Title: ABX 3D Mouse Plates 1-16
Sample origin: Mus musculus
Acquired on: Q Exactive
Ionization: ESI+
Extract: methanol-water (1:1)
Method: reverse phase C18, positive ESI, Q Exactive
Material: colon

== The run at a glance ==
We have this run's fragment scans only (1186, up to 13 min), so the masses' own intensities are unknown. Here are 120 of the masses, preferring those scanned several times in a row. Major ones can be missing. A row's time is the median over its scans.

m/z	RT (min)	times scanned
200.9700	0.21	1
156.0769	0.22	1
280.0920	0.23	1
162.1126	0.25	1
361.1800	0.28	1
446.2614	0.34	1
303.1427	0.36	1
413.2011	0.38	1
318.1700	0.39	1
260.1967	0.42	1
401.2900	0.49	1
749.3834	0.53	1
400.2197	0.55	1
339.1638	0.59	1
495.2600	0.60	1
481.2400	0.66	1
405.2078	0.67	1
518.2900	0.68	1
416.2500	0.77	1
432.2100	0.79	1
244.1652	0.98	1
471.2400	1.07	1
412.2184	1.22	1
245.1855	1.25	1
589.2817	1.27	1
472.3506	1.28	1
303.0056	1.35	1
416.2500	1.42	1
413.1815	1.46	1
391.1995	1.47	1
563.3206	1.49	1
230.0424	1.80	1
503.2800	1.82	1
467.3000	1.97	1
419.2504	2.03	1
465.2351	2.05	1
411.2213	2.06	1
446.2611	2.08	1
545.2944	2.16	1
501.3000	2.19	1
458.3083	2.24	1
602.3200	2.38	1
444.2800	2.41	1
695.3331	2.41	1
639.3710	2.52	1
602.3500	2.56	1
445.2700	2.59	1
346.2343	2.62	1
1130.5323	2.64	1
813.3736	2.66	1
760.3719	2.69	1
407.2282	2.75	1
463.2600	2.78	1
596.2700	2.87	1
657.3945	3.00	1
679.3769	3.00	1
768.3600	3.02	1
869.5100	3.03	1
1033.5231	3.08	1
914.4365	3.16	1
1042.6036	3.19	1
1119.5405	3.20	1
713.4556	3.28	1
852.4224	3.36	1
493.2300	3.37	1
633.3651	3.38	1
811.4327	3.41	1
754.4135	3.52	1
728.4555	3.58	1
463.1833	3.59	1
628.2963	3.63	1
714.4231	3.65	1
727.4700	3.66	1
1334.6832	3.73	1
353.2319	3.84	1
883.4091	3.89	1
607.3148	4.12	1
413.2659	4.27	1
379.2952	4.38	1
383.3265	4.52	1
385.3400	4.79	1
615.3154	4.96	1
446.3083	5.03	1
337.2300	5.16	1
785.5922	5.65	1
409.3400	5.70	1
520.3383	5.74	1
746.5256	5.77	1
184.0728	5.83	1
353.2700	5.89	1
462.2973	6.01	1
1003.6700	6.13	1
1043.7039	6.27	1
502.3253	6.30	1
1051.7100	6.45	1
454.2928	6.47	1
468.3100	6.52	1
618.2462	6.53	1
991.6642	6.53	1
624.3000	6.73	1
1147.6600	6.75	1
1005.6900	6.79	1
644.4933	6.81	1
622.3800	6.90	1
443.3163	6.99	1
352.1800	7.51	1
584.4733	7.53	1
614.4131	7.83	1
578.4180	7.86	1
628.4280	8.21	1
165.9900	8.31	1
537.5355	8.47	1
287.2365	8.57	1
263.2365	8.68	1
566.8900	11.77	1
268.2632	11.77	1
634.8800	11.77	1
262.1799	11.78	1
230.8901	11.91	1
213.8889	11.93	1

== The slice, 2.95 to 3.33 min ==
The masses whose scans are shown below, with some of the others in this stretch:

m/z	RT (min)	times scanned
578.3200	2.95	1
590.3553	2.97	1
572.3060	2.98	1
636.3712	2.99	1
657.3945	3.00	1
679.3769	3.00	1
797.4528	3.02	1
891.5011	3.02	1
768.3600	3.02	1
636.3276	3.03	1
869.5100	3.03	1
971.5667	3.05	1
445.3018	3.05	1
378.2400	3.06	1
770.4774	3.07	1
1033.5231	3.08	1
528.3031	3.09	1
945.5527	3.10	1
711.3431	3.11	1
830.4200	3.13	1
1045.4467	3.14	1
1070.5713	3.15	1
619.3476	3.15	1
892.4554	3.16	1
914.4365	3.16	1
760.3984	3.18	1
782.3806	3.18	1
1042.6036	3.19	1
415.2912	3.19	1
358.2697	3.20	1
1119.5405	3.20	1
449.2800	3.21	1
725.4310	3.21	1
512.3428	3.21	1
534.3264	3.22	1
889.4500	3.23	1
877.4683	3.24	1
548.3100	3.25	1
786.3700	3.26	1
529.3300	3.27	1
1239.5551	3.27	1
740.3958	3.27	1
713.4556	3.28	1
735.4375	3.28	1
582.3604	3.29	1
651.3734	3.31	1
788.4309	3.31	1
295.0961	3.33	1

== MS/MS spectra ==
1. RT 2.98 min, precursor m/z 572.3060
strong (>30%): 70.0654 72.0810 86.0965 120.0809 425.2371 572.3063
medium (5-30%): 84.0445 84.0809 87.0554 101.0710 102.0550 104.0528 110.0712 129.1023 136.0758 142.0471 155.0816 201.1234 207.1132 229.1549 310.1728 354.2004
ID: Fragments with one fitting formula: 155.0816 C7H11N2O2+, 136.0758 C8H10NO+, 120.0809 C8H10N+, 110.0712 C5H8N3+, 102.0550 C4H8NO2+, 101.0710 C4H9N2O+, 87.0554 C3H7N2O+, 86.0965 C5H12N+, 84.0809 C5H10N+, 84.0445 C4H6NO+, 72.0810 C4H10N+, 70.0654 C4H8N+.

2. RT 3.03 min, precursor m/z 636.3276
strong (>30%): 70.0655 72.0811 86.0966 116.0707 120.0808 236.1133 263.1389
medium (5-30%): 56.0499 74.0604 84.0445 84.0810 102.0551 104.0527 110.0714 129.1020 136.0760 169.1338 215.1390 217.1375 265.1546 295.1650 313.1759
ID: Ranked ion formulas (unconfirmed): C33H47N3NaO8+, score 0.17. Fragments with one fitting formula: 169.1338 C9H17N2O+, 136.0760 C8H10NO+, 120.0808 C8H10N+, 116.0707 C5H10NO2+, 110.0714 C5H8N3+, 102.0551 C4H8NO2+, 86.0966 C5H12N+, 84.0810 C5H10N+, 84.0445 C4H6NO+, 74.0604 C3H8NO+, 72.0811 C4H10N+, 70.0655 C4H8N+, 56.0499 C3H6N+.

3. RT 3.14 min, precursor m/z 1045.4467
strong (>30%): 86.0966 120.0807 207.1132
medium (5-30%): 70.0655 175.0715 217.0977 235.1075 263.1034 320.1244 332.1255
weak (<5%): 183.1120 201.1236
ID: Tentative composition C46H65N10O18+. Confidence 0.63.
Peak formulas, by exact mass: 235.1075 = C12H15N2O3+; 217.0977 = C12H13N2O2+; 207.1132 = C11H15N2O2+; 201.1236 = C9H17N2O3+; 183.1120 = C9H15N2O2+; 175.0715 = C6H11N2O4+; 120.0807 = C8H10N+; 86.0966 = C5H12N+; 70.0655 = C4H8N+

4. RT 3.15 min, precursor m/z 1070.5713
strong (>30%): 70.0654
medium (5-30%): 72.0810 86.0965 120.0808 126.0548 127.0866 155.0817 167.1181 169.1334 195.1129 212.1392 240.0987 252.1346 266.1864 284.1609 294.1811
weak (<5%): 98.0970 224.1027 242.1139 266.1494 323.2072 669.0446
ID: Fragments with one fitting formula: 169.1334 C9H17N2O+, 167.1181 C9H15N2O+, 155.0817 C7H11N2O2+, 127.0866 C6H11N2O+, 126.0548 C6H8NO2+, 120.0808 C8H10N+, 86.0965 C5H12N+, 72.0810 C4H10N+, 70.0654 C4H8N+.

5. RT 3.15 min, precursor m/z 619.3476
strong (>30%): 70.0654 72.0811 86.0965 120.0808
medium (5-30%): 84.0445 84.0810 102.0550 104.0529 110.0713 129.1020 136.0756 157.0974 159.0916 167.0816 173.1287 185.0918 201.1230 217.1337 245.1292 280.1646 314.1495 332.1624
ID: Likely formula C30H46N6O8 ([M+H]+, ion C30H47N6O8+). Confidence 0.74.
Peak formulas, by exact mass: 314.1495 = C17H20N3O3+; 245.1292 = C14H17N2O2+; 217.1337 = C13H17N2O+; 201.1230 = C9H17N2O3+; 185.0918 = C8H13N2O3+; 173.1287 = C8H17N2O2+; 167.0816 = C8H11N2O2+; 159.0916 = C10H11N2+; 157.0974 = C7H13N2O2+; 136.0756 = C8H10NO+; 120.0808 = C8H10N+; 110.0713 = C5H8N3+; 102.0550 = C4H8NO2+; 86.0965 = C5H12N+; 84.0810 = C5H10N+; 84.0445 = C4H6NO+; 72.0811 = C4H10N+; 70.0654 = C4H8N+
Ranked candidates for C30H46N6O8 [M+H]+: CC(C)CC(NC(=O)C(CO)NC(=O)C1CCCN1C(=O)C(N)Cc1ccccc1)C(=O)NC(C(=O)NCC(=O)O)C(C)C (in silico): 10%; CCC(C)C(NC(=O)C(CO)NC(=O)C1CCCN1C(=O)C(N)Cc1ccccc1)C(=O)NC(C(=O)NCC(=O)O)C(C)C (in silico): 3%; something else: 87%

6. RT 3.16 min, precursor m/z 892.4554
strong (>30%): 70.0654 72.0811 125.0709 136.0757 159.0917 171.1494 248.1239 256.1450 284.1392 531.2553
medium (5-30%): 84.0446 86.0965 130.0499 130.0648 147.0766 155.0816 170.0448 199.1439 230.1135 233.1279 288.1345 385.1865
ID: Likely CC(C)C(N)C(=O)NC(C(=O)NC(Cc1ccc(O)cc1)C(=O)N1CCCC1C(=O)NC(Cc1c[nH]c2ccccc12)C(=O)NC(C(=O)NC(CCC(N)=O)C(=O)O)C(C)O)C(C)C or a close isomer (C44H61N9O11, [M+H]+). Confidence 0.77.
Peak formulas, by exact mass: 288.1345 = C15H18N3O3+; 284.1392 = C16H18N3O2+; 256.1450 = C15H18N3O+; 248.1239 = C9H18N3O5+; 233.1279 = C13H17N2O2+; 230.1135 = C9H16N3O4+; 199.1439 = C10H19N2O2+; 171.1494 = C9H19N2O+; 170.0448 = C7H8NO4+; 159.0917 = C10H11N2+; 155.0816 = C7H11N2O2+; 147.0766 = C5H11N2O3+; 136.0757 = C8H10NO+; 130.0648 = C9H8N+; 130.0499 = C5H8NO3+; 125.0709 = C6H9N2O+; 86.0965 = C5H12N+; 84.0446 = C4H6NO+; 72.0811 = C4H10N+; 70.0654 = C4H8N+

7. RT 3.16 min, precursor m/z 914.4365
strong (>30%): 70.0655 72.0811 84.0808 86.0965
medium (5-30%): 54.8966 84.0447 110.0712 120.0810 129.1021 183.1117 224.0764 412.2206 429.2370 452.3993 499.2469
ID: Elutes with scan 6, and together they fit one molecule, C44H61N9O11, as [M+H]+ there and [M+Na]+ here. Likely CC(C)C(N)C(=O)NC(C(=O)NC(Cc1ccc(O)cc1)C(=O)N1CCCC1C(=O)NC(Cc1c[nH]c2ccccc12)C(=O)NC(C(=O)NC(CCC(N)=O)C(=O)O)C(C)O)C(C)C or a close isomer (C44H61N9O11, [M+Na]+). This ion alone may not settle the call. Confidence 0.72.
Peak formulas, by exact mass: 120.0810 = C8H10N+; 110.0712 = C5H8N3+; 86.0965 = C5H12N+; 84.0808 = C5H10N+; 84.0447 = C4H6NO+; 72.0811 = C4H10N+; 70.0655 = C4H8N+

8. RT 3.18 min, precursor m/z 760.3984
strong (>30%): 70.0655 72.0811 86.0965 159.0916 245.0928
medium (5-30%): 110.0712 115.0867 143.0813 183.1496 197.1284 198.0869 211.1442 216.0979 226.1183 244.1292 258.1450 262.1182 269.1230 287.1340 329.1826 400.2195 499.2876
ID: Likely formula C35H53N9O10 ([M+H]+, ion C35H54N9O10+). Confidence 0.77.
Peak formulas, by exact mass: 499.2876 = C22H39N6O7+; 269.1230 = C10H21O8+; 262.1182 = C13H16N3O3+; 258.1450 = C11H20N3O4+; 245.0928 = C13H13N2O3+; 244.1292 = C10H18N3O4+; 226.1183 = C10H16N3O3+; 216.0979 = C8H14N3O4+; 211.1442 = C11H19N2O2+; 198.0869 = C8H12N3O3+; 197.1284 = C10H17N2O2+; 183.1496 = C10H19N2O+; 159.0916 = C10H11N2+; 143.0813 = C6H11N2O2+; 115.0867 = C5H11N2O+; 110.0712 = C5H8N3+; 86.0965 = C5H12N+; 72.0811 = C4H10N+; 70.0655 = C4H8N+

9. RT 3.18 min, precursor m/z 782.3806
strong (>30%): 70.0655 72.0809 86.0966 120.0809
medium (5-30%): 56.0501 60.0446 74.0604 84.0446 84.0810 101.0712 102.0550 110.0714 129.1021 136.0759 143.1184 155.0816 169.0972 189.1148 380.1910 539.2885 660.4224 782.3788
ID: Appears at about the same time as scan 8, and together they fit one molecule, C35H53N9O10, as [M+H]+ there and [M+Na]+ here. So this ion is probably C35H53N9NaO10+.
Peak formulas, by exact mass: 782.3788 = precursor; 169.0972 = C8H13N2O2+; 155.0816 = C7H11N2O2+; 143.1184 = C7H15N2O+; 136.0759 = C8H10NO+; 120.0809 = C8H10N+; 110.0714 = C5H8N3+; 102.0550 = C4H8NO2+; 101.0712 = C4H9N2O+; 86.0966 = C5H12N+; 84.0810 = C5H10N+; 84.0446 = C4H6NO+; 74.0604 = C3H8NO+; 72.0809 = C4H10N+; 70.0655 = C4H8N+; 60.0446 = C2H6NO+; 56.0501 = C3H6N+

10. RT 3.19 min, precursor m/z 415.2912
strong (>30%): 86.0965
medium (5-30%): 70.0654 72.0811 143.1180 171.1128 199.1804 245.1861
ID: [M+H]+ of C20H38N4O5; a weak lead is CC(C)CC(NC(=O)C(CC(C)C)NC(=O)C(NC(=O)C(C)N)C(C)C)C(=O)O or something close to it. Confidence 0.51.
Peak formulas, by exact mass: 245.1861 = C12H25N2O3+; 199.1804 = C11H23N2O+; 171.1128 = C8H15N2O2+; 143.1180 = C7H15N2O+; 86.0965 = C5H12N+; 72.0811 = C4H10N+; 70.0654 = C4H8N+

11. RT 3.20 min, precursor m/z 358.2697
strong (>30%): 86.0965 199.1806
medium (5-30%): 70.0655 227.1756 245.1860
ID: Likely formula C18H35N3O4 ([M+H]+, ion C18H36N3O4+). Confidence 0.99.
Peak formulas, by exact mass: 245.1860 = C12H25N2O3+; 227.1756 = C12H23N2O2+; 199.1806 = C11H23N2O+; 86.0965 = C5H12N+; 70.0655 = C4H8N+
Ranked candidates for C18H35N3O4 [M+H]+: Leu-leu-leu, CC(C)CC(N)C(=O)NC(CC(C)C)C(=O)NC(CC(C)C)C(=O)O: 15%; Ile-Ile-Ile, CCC(C)C(N)C(=O)NC(C(=O)NC(C(=O)O)C(C)CC)C(C)CC: 4%; something else: 81%

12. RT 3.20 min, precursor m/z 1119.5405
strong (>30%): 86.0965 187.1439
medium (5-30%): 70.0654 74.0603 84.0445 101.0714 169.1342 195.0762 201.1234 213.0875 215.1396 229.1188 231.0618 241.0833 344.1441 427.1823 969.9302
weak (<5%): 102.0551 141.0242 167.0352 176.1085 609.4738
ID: Fragments with one fitting formula: 169.1342 C9H17N2O+, 101.0714 C4H9N2O+, 86.0965 C5H12N+, 84.0445 C4H6NO+, 74.0603 C3H8NO+, 70.0654 C4H8N+.

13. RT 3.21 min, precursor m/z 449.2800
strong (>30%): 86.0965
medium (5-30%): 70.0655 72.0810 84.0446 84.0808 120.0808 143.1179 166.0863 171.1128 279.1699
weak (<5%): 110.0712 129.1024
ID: Ranked ion formulas (unconfirmed): C28H37N2O3+, score 0.71. The first would be C28H36N2O3 as [M+H]+. If C28H37N2O3+: fragments: 279.1699 C15H23N2O3+, 171.1128 C8H15N2O2+, 166.0863 C9H12NO2+, 143.1179 C7H15N2O+, 120.0808 C8H10N+, 86.0965 C5H12N+, 84.0808 C5H10N+, 84.0446 C4H6NO+, 72.0810 C4H10N+, 70.0655 C4H8N+.

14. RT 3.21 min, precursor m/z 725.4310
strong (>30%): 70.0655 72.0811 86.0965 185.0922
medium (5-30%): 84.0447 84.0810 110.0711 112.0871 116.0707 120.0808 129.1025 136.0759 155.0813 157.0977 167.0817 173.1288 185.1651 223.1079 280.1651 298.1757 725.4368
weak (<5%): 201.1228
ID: Fragments with one fitting formula: 173.1288 C8H17N2O2+, 167.0817 C8H11N2O2+, 157.0977 C7H13N2O2+, 136.0759 C8H10NO+, 120.0808 C8H10N+, 116.0707 C5H10NO2+, 112.0871 C5H10N3+, 110.0711 C5H8N3+, 86.0965 C5H12N+, 84.0810 C5H10N+, 84.0447 C4H6NO+, 72.0811 C4H10N+, 70.0655 C4H8N+.

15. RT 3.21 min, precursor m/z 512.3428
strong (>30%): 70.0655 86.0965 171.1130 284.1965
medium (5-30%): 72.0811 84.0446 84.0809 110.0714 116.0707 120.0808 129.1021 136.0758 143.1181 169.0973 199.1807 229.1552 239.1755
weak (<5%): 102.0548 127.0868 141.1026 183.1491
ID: Likely formula C25H45N5O6 ([M+H]+, ion C25H46N5O6+). This scan alone may not settle the call. Confidence 0.88.
Peak formulas, by exact mass: 284.1965 = C14H26N3O3+; 239.1755 = C13H23N2O2+; 229.1552 = C11H21N2O3+; 199.1807 = C11H23N2O+; 183.1491 = C10H19N2O+; 171.1130 = C8H15N2O2+; 169.0973 = C8H13N2O2+; 143.1181 = C7H15N2O+; 141.1026 = C7H13N2O+; 136.0758 = C8H10NO+; 127.0868 = C6H11N2O+; 120.0808 = C8H10N+; 116.0707 = C5H10NO2+; 110.0714 = C5H8N3+; 102.0548 = C4H8NO2+; 86.0965 = C5H12N+; 84.0809 = C5H10N+; 84.0446 = C4H6NO+; 72.0811 = C4H10N+; 70.0655 = C4H8N+

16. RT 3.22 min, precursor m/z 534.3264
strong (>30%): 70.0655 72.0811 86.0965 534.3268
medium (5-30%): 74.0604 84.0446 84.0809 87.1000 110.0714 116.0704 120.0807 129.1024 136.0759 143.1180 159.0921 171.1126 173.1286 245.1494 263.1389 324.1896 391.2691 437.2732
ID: Elutes with scan 15, and together they fit one molecule, C25H45N5O6, as [M+H]+ there and [M+Na]+ here. The ion is then C25H45N5NaO6+.
Peak formulas, by exact mass: 534.3268 = precursor; 437.2732 = C20H38N4NaO5+ (C5H7NO lost); 324.1896 = C14H27N3NaO4+; 263.1389 = C14H19N2O3+; 245.1494 = C11H21N2O4+; 173.1286 = C8H17N2O2+; 171.1126 = C8H15N2O2+; 159.0921 = C10H11N2+; 143.1180 = C7H15N2O+; 136.0759 = C8H10NO+; 120.0807 = C8H10N+; 116.0704 = C5H10NO2+; 110.0714 = C5H8N3+; 86.0965 = C5H12N+; 84.0809 = C5H10N+; 84.0446 = C4H6NO+; 74.0604 = C3H8NO+; 72.0811 = C4H10N+; 70.0655 = C4H8N+

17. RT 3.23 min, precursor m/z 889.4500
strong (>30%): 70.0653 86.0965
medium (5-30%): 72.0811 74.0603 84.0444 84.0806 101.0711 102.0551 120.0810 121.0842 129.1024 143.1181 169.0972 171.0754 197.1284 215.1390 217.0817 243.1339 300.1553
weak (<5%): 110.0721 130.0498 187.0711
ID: Tentative composition C38H65N8O16+. Confidence 0.71.
Peak formulas, by exact mass: 300.1553 = C13H22N3O5+; 243.1339 = C11H19N2O4+; 217.0817 = C8H13N2O5+; 215.1390 = C10H19N2O3+; 197.1284 = C10H17N2O2+; 187.0711 = C7H11N2O4+; 169.0972 = C8H13N2O2+; 143.1181 = C7H15N2O+; 130.0498 = C5H8NO3+; 120.0810 = C8H10N+; 110.0721 = C5H8N3+; 102.0551 = C4H8NO2+; 101.0711 = C4H9N2O+; 86.0965 = C5H12N+; 84.0806 = C5H10N+; 84.0444 = C4H6NO+; 74.0603 = C3H8NO+; 72.0811 = C4H10N+; 70.0653 = C4H8N+

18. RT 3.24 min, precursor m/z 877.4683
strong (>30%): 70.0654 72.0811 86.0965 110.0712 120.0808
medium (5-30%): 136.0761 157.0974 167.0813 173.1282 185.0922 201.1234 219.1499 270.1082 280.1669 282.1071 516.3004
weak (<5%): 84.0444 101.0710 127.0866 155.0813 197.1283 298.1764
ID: Fragments with one fitting formula: 157.0974 C7H13N2O2+, 136.0761 C8H10NO+, 120.0808 C8H10N+, 110.0712 C5H8N3+, 86.0965 C5H12N+, 72.0811 C4H10N+, 70.0654 C4H8N+.

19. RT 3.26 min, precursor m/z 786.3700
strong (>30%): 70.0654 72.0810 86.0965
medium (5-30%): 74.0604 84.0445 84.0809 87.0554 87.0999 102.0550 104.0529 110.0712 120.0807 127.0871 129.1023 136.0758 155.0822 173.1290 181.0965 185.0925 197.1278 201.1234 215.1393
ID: Fragments with one fitting formula: 173.1290 C8H17N2O2+, 136.0758 C8H10NO+, 127.0871 C6H11N2O+, 120.0807 C8H10N+, 110.0712 C5H8N3+, 102.0550 C4H8NO2+, 87.0554 C3H7N2O+, 86.0965 C5H12N+, 84.0809 C5H10N+, 84.0445 C4H6NO+, 74.0604 C3H8NO+, 72.0810 C4H10N+, 70.0654 C4H8N+.

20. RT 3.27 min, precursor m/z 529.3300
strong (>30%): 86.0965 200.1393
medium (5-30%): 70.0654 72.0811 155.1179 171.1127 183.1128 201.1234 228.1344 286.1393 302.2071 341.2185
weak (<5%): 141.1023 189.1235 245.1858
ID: Fragments with one fitting formula: 155.1179 C8H15N2O+, 86.0965 C5H12N+, 72.0811 C4H10N+, 70.0654 C4H8N+.

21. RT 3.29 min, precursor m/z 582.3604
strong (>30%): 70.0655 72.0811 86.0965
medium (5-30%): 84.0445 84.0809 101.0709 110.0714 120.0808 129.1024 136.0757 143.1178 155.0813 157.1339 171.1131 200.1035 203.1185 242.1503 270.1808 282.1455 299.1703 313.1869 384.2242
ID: Tentative composition C27H48N7O7+. This ion alone may not settle the call. Confidence 0.60.
Peak formulas, by exact mass: 384.2242 = C17H30N5O5+; 313.1869 = C14H25N4O4+; 270.1808 = C13H24N3O3+; 242.1503 = C11H20N3O3+; 203.1185 = C12H15N2O+; 200.1035 = C8H14N3O3+; 171.1131 = C8H15N2O2+; 157.1339 = C8H17N2O+; 155.0813 = C7H11N2O2+; 143.1178 = C7H15N2O+; 136.0757 = C8H10NO+; 120.0808 = C8H10N+; 110.0714 = C5H8N3+; 101.0709 = C4H9N2O+; 86.0965 = C5H12N+; 84.0809 = C5H10N+; 84.0445 = C4H6NO+; 72.0811 = C4H10N+; 70.0655 = C4H8N+

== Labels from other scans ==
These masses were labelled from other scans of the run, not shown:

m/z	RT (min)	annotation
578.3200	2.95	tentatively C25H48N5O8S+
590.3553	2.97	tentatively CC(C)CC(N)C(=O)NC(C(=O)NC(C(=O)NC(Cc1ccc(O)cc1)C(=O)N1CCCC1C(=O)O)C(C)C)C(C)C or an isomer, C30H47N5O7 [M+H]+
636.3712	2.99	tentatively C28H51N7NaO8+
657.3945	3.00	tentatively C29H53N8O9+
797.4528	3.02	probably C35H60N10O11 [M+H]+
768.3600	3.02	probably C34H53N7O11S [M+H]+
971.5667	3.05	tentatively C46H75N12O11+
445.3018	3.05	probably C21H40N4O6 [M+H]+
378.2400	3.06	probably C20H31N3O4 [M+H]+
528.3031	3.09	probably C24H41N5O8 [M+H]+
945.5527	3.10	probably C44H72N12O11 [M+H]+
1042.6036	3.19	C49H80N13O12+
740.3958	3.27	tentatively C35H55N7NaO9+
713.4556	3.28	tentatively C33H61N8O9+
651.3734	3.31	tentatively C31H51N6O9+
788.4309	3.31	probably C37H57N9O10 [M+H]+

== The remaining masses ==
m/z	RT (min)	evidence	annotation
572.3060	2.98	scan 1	unassigned
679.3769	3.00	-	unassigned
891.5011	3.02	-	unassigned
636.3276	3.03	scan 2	unassigned
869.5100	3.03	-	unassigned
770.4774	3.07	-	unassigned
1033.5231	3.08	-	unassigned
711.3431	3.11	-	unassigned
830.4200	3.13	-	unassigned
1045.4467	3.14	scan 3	tentatively C46H65N10O18+
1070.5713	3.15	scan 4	unassigned
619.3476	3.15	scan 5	probably C30H46N6O8 [M+H]+
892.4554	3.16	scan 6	likely CC(C)C(N)C(=O)NC(C(=O)NC(Cc1ccc(O)cc1)C(=O)N1CCCC1C(=O)NC(Cc1c[nH]c2ccccc12)C(=O)NC(C(=O)NC(CCC(N)=O)C(=O)O)C(C)O)C(C)C or an isomer, C44H61N9O11 [M+H]+
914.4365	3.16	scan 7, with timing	probably [M+Na]+ of the molecule that gives 892.4554 (C44H61N9O11)
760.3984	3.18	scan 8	probably C35H53N9O10 [M+H]+
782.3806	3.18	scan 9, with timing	probably [M+Na]+ of the molecule that gives 760.3984 (C35H53N9O10)
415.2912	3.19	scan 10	tentatively CC(C)CC(NC(=O)C(CC(C)C)NC(=O)C(NC(=O)C(C)N)C(C)C)C(=O)O or an isomer, C20H38N4O5 [M+H]+
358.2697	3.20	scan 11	probably C18H35N3O4 [M+H]+
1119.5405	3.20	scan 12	unassigned
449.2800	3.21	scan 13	unassigned
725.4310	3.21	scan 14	unassigned
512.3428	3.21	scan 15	probably C25H45N5O6 [M+H]+
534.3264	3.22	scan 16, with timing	probably [M+Na]+ of the molecule that gives 512.3428 (C25H45N5O6)
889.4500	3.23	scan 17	tentatively C38H65N8O16+
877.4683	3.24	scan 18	unassigned
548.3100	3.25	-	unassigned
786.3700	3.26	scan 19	unassigned
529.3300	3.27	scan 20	unassigned
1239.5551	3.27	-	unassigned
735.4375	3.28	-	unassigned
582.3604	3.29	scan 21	tentatively C27H48N7O7+
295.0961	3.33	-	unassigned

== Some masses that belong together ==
- At 3.16 min, 2 masses probably come from one molecule, likely CC(C)C(N)C(=O)NC(C(=O)NC(Cc1ccc(O)cc1)C(=O)N1CCCC1C(=O)NC(Cc1c[nH]c2ccccc12)C(=O)NC(C(=O)NC(CCC(N)=O)C(=O)O)C(C)O)C(C)C or an isomer (C44H61N9O11): 892.4554 [M+H]+ and 914.4365 [M+Na]+.
- At 3.18 min, 2 masses probably come from one molecule, C35H53N9O10: 760.3984 [M+H]+ and 782.3806 [M+Na]+.
- At 3.21 min, 2 masses probably come from one molecule, C25H45N5O6: 512.3428 [M+H]+ and 534.3264 [M+Na]+.